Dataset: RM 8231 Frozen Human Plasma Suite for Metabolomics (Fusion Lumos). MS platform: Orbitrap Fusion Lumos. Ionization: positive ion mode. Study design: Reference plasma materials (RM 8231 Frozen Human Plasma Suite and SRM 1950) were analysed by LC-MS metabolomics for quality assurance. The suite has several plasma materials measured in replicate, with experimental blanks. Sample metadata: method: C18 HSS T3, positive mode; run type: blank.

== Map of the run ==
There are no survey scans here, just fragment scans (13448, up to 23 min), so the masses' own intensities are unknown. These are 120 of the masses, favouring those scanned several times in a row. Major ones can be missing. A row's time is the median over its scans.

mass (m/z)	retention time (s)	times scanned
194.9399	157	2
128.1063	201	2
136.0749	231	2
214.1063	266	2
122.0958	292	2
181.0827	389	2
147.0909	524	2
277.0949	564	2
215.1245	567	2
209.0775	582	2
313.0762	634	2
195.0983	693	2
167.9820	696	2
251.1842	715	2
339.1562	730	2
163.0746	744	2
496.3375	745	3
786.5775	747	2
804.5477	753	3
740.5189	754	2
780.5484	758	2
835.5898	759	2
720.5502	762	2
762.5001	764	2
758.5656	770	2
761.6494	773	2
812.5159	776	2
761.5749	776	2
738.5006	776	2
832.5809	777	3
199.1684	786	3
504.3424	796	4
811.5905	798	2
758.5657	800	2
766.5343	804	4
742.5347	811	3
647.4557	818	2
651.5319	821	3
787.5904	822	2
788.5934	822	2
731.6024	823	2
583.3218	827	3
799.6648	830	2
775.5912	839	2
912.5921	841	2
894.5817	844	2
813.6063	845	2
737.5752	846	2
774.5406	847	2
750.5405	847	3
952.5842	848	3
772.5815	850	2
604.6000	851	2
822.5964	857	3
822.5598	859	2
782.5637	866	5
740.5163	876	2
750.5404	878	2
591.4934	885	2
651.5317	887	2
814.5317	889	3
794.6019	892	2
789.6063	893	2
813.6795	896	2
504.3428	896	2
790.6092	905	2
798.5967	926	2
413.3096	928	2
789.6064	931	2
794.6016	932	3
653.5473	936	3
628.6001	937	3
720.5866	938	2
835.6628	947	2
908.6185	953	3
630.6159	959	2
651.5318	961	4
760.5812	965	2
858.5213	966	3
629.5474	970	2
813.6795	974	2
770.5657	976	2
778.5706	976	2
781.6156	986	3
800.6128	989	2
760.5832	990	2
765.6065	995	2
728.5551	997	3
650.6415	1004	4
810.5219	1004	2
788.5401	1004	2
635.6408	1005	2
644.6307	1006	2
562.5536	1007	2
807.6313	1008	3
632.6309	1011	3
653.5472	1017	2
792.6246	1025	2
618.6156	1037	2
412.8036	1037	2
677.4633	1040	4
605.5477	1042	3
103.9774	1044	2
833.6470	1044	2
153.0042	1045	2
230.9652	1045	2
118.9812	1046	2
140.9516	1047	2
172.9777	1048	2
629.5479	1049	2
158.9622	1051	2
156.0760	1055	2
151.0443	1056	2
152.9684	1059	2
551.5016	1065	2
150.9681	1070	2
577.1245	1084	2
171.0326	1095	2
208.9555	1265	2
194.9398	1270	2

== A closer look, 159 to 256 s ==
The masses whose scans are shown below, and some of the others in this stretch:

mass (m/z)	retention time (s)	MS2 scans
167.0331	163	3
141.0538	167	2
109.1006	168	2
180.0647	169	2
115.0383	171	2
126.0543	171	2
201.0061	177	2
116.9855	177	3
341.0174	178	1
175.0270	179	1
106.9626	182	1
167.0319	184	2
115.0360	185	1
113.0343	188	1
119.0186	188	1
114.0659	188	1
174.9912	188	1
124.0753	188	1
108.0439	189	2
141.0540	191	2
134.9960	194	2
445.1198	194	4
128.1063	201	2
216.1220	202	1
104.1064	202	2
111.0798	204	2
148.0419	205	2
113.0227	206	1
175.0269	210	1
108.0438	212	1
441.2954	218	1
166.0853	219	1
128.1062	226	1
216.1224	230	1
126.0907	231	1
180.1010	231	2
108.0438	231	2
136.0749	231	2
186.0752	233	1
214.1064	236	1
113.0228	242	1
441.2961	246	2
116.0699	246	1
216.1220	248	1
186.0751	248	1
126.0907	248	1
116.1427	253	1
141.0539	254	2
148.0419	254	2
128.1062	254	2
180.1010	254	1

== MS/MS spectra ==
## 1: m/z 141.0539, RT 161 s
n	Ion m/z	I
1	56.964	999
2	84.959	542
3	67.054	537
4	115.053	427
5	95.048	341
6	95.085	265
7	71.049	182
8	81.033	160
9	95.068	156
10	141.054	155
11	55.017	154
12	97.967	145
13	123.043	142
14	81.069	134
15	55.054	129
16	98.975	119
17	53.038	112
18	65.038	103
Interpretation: Best ion formula, uncertain: C7H9O3+.

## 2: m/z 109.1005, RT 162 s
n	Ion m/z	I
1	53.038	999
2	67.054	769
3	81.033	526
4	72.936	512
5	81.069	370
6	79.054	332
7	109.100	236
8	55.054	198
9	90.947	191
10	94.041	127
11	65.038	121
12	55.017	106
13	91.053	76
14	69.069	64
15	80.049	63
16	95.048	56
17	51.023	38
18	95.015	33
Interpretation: Ion formula C8H13+; adduct and structure open.
Fragment ions:
- 53.038 C4H5+ (C4H8 lost)
- 55.054 C4H7+ (C4H6 lost)
- 65.038 C5H5+ (C3H8 lost)
- 67.054 C5H7+ (C3H6 lost)
- 69.069 C5H9+ (C3H4 lost)
- 79.054 C6H7+ (C2H6 lost)
- 81.069 C6H9+ (C2H4 lost)
- 109.100 precursor

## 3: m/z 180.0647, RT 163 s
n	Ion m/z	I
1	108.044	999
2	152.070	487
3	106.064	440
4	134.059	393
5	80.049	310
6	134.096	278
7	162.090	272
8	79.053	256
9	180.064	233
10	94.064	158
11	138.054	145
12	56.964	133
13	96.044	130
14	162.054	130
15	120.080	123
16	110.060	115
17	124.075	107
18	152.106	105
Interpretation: Ion formula C9H10NO3+; adduct and structure open.
Fragment ions:
- 79.053 C6H7+ (C3H3NO3 lost)
- 80.049 C5H6N+ (C4H4O3 lost)
- 94.064 C6H8N+ (C3H2O3 lost)
- 96.044 C5H6NO+ (C4H4O2 lost)
- 106.064 C7H8N+ (C2H2O3 lost)
- 108.044 C6H6NO+ (C3H4O2 lost)
- 110.060 C6H8NO+ (C3H2O2 lost)
- 124.075 C7H10NO+ (C2O2 lost)
- 134.059 C8H8NO+ (CH2O2 lost)
- 138.054 C7H8NO2+ (C2H2O lost)
- 152.070 C8H10NO2+ (CO lost)
- 162.054 C9H8NO2+ (H2O lost)
- 180.064 precursor
Structure candidates, most likely first:
- 4% alapyridaine, CC(C(=O)[O-])[n+]1cc(O)ccc1CO as [M+H-H2O]+
- 4% 2-[2-formyl-5-(hydroxymethyl)pyrrol-1-yl]propanoic acid, CC(C(=O)O)n1c(C=O)ccc1CO as [M+H-H2O]+ (in silico)
- 3% CC1C(=O)OCc2ccc(C=O)n21 as [M+H]+
- 89% none of these

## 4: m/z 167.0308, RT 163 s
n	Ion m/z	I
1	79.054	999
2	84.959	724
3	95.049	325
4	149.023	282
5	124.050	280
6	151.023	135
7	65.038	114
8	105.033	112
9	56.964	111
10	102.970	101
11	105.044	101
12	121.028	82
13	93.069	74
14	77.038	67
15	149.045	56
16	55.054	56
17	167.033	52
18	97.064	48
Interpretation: Best ion formula, uncertain: C6H8NaO4+.

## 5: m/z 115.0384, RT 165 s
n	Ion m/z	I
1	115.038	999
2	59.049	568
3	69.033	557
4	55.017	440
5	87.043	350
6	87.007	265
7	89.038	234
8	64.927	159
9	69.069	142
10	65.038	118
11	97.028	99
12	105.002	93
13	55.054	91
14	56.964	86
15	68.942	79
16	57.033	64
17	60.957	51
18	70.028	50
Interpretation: Ion formula C5H7O3+; adduct and structure open. May be an in-source fragment.
Fragment ions:
- 55.017 C3H3O+ (C2H4O2 lost)
- 57.033 C3H5O+ (C2H2O2 lost)
- 59.049 C3H7O+ (C2O2 lost)
- 69.033 C4H5O+ (CH2O2 lost)
- 87.007 C3H3O3+ (C2H4 lost)
- 87.043 C4H7O2+ (CO lost)
- 97.028 C5H5O2+ (H2O lost)
- 115.038 precursor

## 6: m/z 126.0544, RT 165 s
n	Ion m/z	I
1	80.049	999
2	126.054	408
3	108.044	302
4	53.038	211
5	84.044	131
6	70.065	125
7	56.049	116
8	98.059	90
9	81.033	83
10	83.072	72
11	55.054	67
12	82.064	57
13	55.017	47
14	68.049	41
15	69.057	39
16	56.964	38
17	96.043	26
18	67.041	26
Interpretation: Ion formula C6H8NO2+; adduct and structure open.
Fragment ions:
- 53.038 C4H5+ (C2H3NO2 lost)
- 55.017 C3H3O+ (C3H5NO lost)
- 55.054 C4H7+ (C2HNO2 lost)
- 56.049 C3H6N+ (C3H2O2 lost)
- 68.049 C4H6N+ (C2H2O2 lost)
- 70.065 C4H8N+ (C2O2 lost)
- 80.049 C5H6N+ (CH2O2 lost)
- 81.033 C5H5O+ (CH3NO lost)
- 82.064 C5H8N+ (CO2 lost)
- 84.044 C4H6NO+ (C2H2O lost)
- 98.059 C5H8NO+ (CO lost)
- 108.044 C6H6NO+ (H2O lost)
- 126.054 precursor

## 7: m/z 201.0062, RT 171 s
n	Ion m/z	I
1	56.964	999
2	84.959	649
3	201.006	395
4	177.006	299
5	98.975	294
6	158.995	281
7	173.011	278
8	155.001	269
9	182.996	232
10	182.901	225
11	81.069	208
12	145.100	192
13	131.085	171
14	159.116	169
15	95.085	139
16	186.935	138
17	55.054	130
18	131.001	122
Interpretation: Probably not a sample metabolite as such: calcium adduct ion, CaC6H9O5+.

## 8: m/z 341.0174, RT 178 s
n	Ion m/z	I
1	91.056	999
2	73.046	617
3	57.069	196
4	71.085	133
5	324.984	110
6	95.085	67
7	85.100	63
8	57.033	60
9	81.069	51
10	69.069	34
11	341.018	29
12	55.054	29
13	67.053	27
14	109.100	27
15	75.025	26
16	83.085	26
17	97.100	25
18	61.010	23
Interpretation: Reads as metal adduct ion.

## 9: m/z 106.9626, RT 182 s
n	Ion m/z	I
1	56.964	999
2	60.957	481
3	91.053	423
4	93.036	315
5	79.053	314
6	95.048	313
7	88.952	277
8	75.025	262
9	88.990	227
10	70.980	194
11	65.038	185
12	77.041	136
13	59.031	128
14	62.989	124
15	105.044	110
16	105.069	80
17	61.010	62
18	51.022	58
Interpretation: Precursor loses H2O to 88.952, CH2O2 to 60.957. No confident formula. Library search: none.

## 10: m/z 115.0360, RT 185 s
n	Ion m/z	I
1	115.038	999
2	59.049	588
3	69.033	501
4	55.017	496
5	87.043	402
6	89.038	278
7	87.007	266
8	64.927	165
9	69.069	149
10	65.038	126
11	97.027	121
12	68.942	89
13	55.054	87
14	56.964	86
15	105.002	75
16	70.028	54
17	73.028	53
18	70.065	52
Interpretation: C5H7O3+; most likely C5H6O3 as [M+H]+. No structure assigned.
Fragment ions:
- 55.017 C3H3O+ (C2H4O2 lost)
- 59.049 C3H7O+ (C2O2 lost)
- 69.033 C4H5O+ (CH2O2 lost)
- 73.028 C3H5O2+ (C2H2O lost)
- 87.007 C3H3O3+ (C2H4 lost)
- 87.043 C4H7O2+ (CO lost)
- 97.027 C5H5O2+ (H2O lost)
- 115.038 precursor

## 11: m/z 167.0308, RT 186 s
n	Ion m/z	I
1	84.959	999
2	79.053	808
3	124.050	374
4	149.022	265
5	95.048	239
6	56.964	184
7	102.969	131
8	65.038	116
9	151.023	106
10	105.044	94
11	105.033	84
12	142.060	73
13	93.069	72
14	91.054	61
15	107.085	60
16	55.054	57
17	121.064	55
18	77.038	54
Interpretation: Best ion formula, uncertain: C6H8NaO4+.

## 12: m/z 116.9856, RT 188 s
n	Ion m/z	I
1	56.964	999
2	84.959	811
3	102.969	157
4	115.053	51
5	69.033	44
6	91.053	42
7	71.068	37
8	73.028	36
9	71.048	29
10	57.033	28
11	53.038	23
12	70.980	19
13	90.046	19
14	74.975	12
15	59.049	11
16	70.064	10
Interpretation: Reads as inorganic or metal-containing ion.

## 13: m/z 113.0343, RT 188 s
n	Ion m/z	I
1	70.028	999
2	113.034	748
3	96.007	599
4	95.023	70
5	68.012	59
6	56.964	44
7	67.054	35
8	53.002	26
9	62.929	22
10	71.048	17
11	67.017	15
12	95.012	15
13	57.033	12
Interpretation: Tentatively Uracil, O=c1cc[nH]c(=O)[nH]1 (C4H4N2O2, [M+H]+).
Fragment ions:
- 68.012 C3H2NO+ (CH3NO lost)
- 70.028 C3H4NO+ (HNCO lost)
- 95.023 C4H3N2O+ (H2O lost)
- 96.007 C4H2NO2+ (NH3 lost)
- 113.034 precursor
Structure candidates for C4H4N2O2 [M+H]+, most likely first:
- 61% Uracil, O=c1cc[nH]c(=O)[nH]1
- 39% none of these

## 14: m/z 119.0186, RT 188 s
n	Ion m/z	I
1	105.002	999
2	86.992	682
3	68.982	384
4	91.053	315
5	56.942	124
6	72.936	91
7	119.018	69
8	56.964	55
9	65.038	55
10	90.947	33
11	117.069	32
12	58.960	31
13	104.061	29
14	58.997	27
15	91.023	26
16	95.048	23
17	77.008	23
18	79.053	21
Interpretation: Probably not a sample metabolite as such: magnesium adduct ion, MgC2H7O4+.

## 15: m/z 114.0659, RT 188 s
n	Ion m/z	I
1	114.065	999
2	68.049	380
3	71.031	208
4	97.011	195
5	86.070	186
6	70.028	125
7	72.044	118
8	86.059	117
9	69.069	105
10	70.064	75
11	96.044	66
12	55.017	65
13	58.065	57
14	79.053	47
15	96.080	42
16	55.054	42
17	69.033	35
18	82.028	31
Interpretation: C4H8N3O+; most likely C4H7N3O as [M+H]+. No structure assigned.

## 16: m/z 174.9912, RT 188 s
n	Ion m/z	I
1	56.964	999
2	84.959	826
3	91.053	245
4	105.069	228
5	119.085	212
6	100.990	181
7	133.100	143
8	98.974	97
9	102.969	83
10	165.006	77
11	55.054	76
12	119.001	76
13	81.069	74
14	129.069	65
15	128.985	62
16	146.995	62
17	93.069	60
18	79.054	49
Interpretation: Probably not a sample metabolite as such: calcium adduct ion, CaC4H7O5+. A better scan would help confirm this.

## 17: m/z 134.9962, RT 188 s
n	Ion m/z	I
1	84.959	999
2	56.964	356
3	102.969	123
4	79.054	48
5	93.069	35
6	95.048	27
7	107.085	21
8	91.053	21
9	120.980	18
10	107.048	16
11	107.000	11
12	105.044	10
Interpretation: Probably not a sample metabolite as such: calcium adduct ion, CaC2H7O4+.

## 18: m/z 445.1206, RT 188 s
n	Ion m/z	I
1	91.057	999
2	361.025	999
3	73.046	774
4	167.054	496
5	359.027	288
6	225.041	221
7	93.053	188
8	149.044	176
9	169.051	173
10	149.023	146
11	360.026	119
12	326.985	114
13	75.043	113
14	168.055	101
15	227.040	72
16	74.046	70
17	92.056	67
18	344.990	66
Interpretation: By mass alone: 93.053 C3H9O3+, 75.043 C3H7O2+. No confident formula. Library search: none.

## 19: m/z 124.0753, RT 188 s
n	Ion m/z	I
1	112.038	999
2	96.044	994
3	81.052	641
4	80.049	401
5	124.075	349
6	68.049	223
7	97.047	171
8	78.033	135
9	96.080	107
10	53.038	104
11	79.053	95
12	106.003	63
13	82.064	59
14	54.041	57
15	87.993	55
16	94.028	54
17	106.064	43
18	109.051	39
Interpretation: C7H10NO+; most likely C7H9NO as [M+H]+. No structure assigned.
Fragment ions:
- 53.038 C4H5+ (C3H5NO lost)
- 68.049 C4H6N+ (C3H4O lost)
- 78.033 C5H4N+ (C2H6O lost)
- 79.053 C6H7+ (CH3NO lost)
- 80.049 C5H6N+ (C2H4O lost)
- 82.064 C5H8N+ (C2H2O lost)
- 94.028 C5H4NO+ (C2H6 lost)
- 96.044 C5H6NO+ (C2H4 lost)
- 96.080 C6H10N+ (CO lost)
- 106.064 C7H8N+ (H2O lost)
- 124.075 precursor

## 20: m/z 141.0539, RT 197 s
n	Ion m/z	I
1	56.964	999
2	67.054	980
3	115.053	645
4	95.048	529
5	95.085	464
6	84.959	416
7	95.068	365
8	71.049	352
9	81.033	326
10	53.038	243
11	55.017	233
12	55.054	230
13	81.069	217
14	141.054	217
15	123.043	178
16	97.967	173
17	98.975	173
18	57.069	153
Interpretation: Best ion formula, uncertain: C7H9O3+.
Fragment ions:
- 53.038 C4H5+ (C3H4O3 lost)
- 55.017 C3H3O+ (C4H6O2 lost)
- 55.054 C4H7+ (C3H2O3 lost)
- 57.069 C4H9+ (C3O3 lost)
- 67.054 C5H7+ (C2H2O3 lost)
- 71.049 C4H7O+ (C3H2O2 lost)
- 81.033 C5H5O+ (C2H4O2 lost)
- 95.048 C6H7O+ (CH2O2 lost)
- 123.043 C7H7O2+ (H2O lost)
- 141.054 precursor

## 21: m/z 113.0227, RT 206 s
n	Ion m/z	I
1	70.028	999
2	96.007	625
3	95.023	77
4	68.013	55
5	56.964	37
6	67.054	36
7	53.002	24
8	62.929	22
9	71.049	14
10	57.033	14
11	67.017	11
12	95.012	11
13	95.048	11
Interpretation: Best ion formula, uncertain: C5H5O3+. Much of the strong signal is not assigned to this ion.

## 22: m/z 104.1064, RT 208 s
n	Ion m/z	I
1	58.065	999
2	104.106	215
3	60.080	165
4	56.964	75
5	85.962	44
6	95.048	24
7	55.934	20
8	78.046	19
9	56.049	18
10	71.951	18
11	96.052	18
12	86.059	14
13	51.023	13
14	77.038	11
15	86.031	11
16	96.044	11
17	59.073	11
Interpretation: Tentatively Choline, C[N+](C)(C)CCO or a related isomer (C5H14NO, [M]+).
Fragment ions:
- 58.065 C3H8N+ (C2H6O lost)
- 60.080 C3H10N+ (C2H4O lost)
- 104.106 precursor
Structure candidates for C5H14NO [M]+, most likely first:
- 45% Choline, C[N+](C)(C)CCO
- 55% none of these

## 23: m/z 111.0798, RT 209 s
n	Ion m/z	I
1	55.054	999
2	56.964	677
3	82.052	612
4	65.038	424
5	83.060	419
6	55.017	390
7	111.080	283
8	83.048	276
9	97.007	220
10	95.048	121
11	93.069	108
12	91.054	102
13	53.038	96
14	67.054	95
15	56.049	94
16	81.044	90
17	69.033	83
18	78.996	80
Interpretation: C7H11O+; most likely C7H10O as [M+H]+. No structure assigned.
Fragment ions:
- 53.038 C4H5+ (C3H6O lost)
- 55.017 C3H3O+ (C4H8 lost)
- 55.054 C4H7+ (C3H4O lost)
- 65.038 C5H5+ (C2H6O lost)
- 67.054 C5H7+ (C2H4O lost)
- 69.033 C4H5O+ (C3H6 lost)
- 83.048 C5H7O+ (C2H4 lost)
- 93.069 C7H9+ (H2O lost)
- 95.048 C6H7O+ (CH4 lost)
- 111.080 precursor

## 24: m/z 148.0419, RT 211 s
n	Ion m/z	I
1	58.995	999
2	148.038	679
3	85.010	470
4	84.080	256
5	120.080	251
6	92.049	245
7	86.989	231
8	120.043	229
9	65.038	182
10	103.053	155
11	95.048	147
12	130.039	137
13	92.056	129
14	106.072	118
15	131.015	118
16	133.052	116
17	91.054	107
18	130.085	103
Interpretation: Precursor loses NH3 to 131.015. Ranked ion formulas (unconfirmed): C5H10NO2S+ 0.71. If C5H10NO2S+: assigned product ions: 131.015 C5H7O2S+, 86.989 C3H3OS+, 85.010 C4H5S+, 84.080 C5H10N+, 65.038 C5H5+, 58.995 C2H3S+. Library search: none.

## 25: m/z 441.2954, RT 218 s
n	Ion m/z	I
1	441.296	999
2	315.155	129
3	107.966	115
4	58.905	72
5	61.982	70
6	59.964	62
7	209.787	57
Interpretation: Tentatively Diisononyl phthalate, CC(C)CCCCCCOC(=O)c1ccccc1C(=O)OCCCCCCC(C)C or a related isomer (C26H42O4, [M+Na]+).

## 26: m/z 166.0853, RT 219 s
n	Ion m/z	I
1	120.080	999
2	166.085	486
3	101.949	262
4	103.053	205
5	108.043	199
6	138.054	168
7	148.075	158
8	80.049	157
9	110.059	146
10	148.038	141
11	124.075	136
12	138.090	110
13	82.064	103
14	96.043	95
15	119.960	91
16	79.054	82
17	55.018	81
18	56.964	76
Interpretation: Tentatively Phenylalanine, NC(Cc1ccccc1)C(=O)O (C9H11NO2, [M+H]+).
Fragment ions:
- 55.018 C3H3O+ (C6H9NO lost)
- 79.054 C6H7+ (C3H5NO2 lost)
- 80.049 C5H6N+ (C4H6O2 lost)
- 82.064 C5H8N+ (C4H4O2 lost)
- 96.043 C5H6NO+ (C4H6O lost)
- 103.053 C8H7+ (CH5NO2 lost)
- 108.043 C6H6NO+ (C3H6O lost)
- 110.059 C6H8NO+ (C3H4O lost)
- 120.080 C8H10N+ (CH2O2 lost)
- 124.075 C7H10NO+ (C2H2O lost)
- 138.054 C7H8NO2+ (C2H4 lost)
- 138.090 C8H12NO+ (CO lost)
- 148.075 C9H10NO+ (H2O lost)
- 166.085 precursor
Structure candidates for C9H11NO2 [M+H]+, most likely first:
- 57% Phenylalanine, NC(Cc1ccccc1)C(=O)O
- 43% none of these

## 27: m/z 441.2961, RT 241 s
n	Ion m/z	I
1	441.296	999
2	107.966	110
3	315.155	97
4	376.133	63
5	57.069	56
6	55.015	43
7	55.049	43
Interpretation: Best ion formula, uncertain: C26H42NaO4+.

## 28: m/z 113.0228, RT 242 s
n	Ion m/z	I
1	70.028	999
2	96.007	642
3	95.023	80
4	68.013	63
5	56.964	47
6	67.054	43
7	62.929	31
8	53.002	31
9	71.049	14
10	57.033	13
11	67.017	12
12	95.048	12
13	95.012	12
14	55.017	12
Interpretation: Best ion formula, uncertain: C5H5O3+. Much of the strong signal is not assigned to this ion.

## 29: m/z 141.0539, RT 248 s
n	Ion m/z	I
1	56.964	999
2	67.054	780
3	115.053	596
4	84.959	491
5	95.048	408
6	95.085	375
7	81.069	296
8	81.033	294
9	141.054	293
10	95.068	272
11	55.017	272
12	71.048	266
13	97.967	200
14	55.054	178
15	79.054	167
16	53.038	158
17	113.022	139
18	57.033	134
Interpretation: Best ion formula, uncertain: C7H9O3+.
Fragment ions:
- 53.038 C4H5+ (C3H4O3 lost)
- 55.017 C3H3O+ (C4H6O2 lost)
- 55.054 C4H7+ (C3H2O3 lost)
- 57.033 C3H5O+ (C4H4O2 lost)
- 67.054 C5H7+ (C2H2O3 lost)
- 71.048 C4H7O+ (C3H2O2 lost)
- 79.054 C6H7+ (CH2O3 lost)
- 81.033 C5H5O+ (C2H4O2 lost)
- 95.048 C6H7O+ (CH2O2 lost)
- 113.022 C5H5O3+ (C2H4 lost)
- 141.054 precursor

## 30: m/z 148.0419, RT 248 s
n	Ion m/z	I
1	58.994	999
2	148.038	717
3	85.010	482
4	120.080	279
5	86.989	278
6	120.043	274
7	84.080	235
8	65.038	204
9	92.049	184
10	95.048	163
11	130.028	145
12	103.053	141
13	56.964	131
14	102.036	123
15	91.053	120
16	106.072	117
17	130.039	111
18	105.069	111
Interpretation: Precursor loses CH2O2 to 102.036. Ranked ion formulas (unconfirmed): C5H10NO2S+ 0.68. If right, neutral C5H9NO2S, [M+H]+. If C5H10NO2S+: assigned product ions: 102.036 C4H8NS+, 86.989 C3H3OS+, 85.010 C4H5S+, 84.080 C5H10N+, 65.038 C5H5+, 58.994 C2H3S+. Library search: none.

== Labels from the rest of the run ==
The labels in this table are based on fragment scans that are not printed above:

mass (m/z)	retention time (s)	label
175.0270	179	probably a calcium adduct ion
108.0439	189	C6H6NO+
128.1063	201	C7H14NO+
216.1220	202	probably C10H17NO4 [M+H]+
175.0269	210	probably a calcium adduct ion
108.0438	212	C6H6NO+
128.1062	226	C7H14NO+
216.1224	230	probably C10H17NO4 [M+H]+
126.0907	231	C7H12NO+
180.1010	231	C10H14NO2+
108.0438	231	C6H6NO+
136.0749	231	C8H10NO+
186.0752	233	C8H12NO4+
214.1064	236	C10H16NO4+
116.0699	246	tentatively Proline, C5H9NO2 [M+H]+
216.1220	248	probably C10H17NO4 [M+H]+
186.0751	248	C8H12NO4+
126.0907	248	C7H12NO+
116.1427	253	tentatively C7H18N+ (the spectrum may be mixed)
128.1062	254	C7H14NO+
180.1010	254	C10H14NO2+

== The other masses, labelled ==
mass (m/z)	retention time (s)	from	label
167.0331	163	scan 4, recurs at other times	tentatively C6H8NaO4+ (perhaps background, or a peak's tail)
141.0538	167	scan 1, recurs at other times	tentatively C7H9O3+ (perhaps background, or a peak's tail)
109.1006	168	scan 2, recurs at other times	C8H13+ (perhaps background, or a peak's tail)
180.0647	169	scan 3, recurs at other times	C9H10NO3+ (perhaps background, or a peak's tail)
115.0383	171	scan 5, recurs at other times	C5H7O3+ (perhaps background, or a peak's tail)
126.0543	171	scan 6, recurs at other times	C6H8NO2+ (perhaps background, or a peak's tail)
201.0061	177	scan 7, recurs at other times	probably a calcium adduct ion (perhaps background, or a peak's tail)
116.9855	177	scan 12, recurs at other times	probably an inorganic or metal-containing ion (perhaps background, or a peak's tail)
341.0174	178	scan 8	probably a metal adduct ion
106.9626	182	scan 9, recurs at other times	not assigned (perhaps background, or a peak's tail)
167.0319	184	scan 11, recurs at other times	tentatively C6H8NaO4+ (perhaps background, or a peak's tail)
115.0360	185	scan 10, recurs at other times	probably C5H6O3 [M+H]+ (perhaps background, or a peak's tail)
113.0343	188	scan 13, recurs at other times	tentatively Uracil, C4H4N2O2 [M+H]+ (perhaps background, or a peak's tail)
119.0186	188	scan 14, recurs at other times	probably a magnesium adduct ion (perhaps background, or a peak's tail)
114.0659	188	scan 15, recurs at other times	probably C4H7N3O [M+H]+ (perhaps background, or a peak's tail)
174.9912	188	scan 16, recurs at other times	probably a calcium adduct ion (perhaps background, or a peak's tail)
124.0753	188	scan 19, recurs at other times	probably C7H9NO [M+H]+ (perhaps background, or a peak's tail)
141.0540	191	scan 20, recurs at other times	tentatively C7H9O3+ (perhaps background, or a peak's tail)
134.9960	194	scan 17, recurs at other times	probably a calcium adduct ion (perhaps background, or a peak's tail)
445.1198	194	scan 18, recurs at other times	not assigned (perhaps background, or a peak's tail)
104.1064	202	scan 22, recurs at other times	tentatively Choline or an isomer, C5H14NO [M]+ (perhaps background, or a peak's tail)
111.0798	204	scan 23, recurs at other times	probably C7H10O [M+H]+ (perhaps background, or a peak's tail)
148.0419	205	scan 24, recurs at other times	not assigned (perhaps background, or a peak's tail)
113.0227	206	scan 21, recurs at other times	tentatively C5H5O3+ (the spectrum may be mixed) (perhaps background, or a peak's tail)
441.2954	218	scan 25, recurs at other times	tentatively Diisononyl phthalate or an isomer, C26H42O4 [M+Na]+, usually a lab contaminant (perhaps background, or a peak's tail)
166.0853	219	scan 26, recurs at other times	tentatively Phenylalanine, C9H11NO2 [M+H]+ (perhaps background, or a peak's tail)
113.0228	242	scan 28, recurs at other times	tentatively C5H5O3+ (the spectrum may be mixed) (perhaps background, or a peak's tail)
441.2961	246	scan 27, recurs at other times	tentatively C26H42NaO4+ (perhaps background, or a peak's tail)
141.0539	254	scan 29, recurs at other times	tentatively C7H9O3+ (perhaps background, or a peak's tail)
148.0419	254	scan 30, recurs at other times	not assigned (perhaps background, or a peak's tail)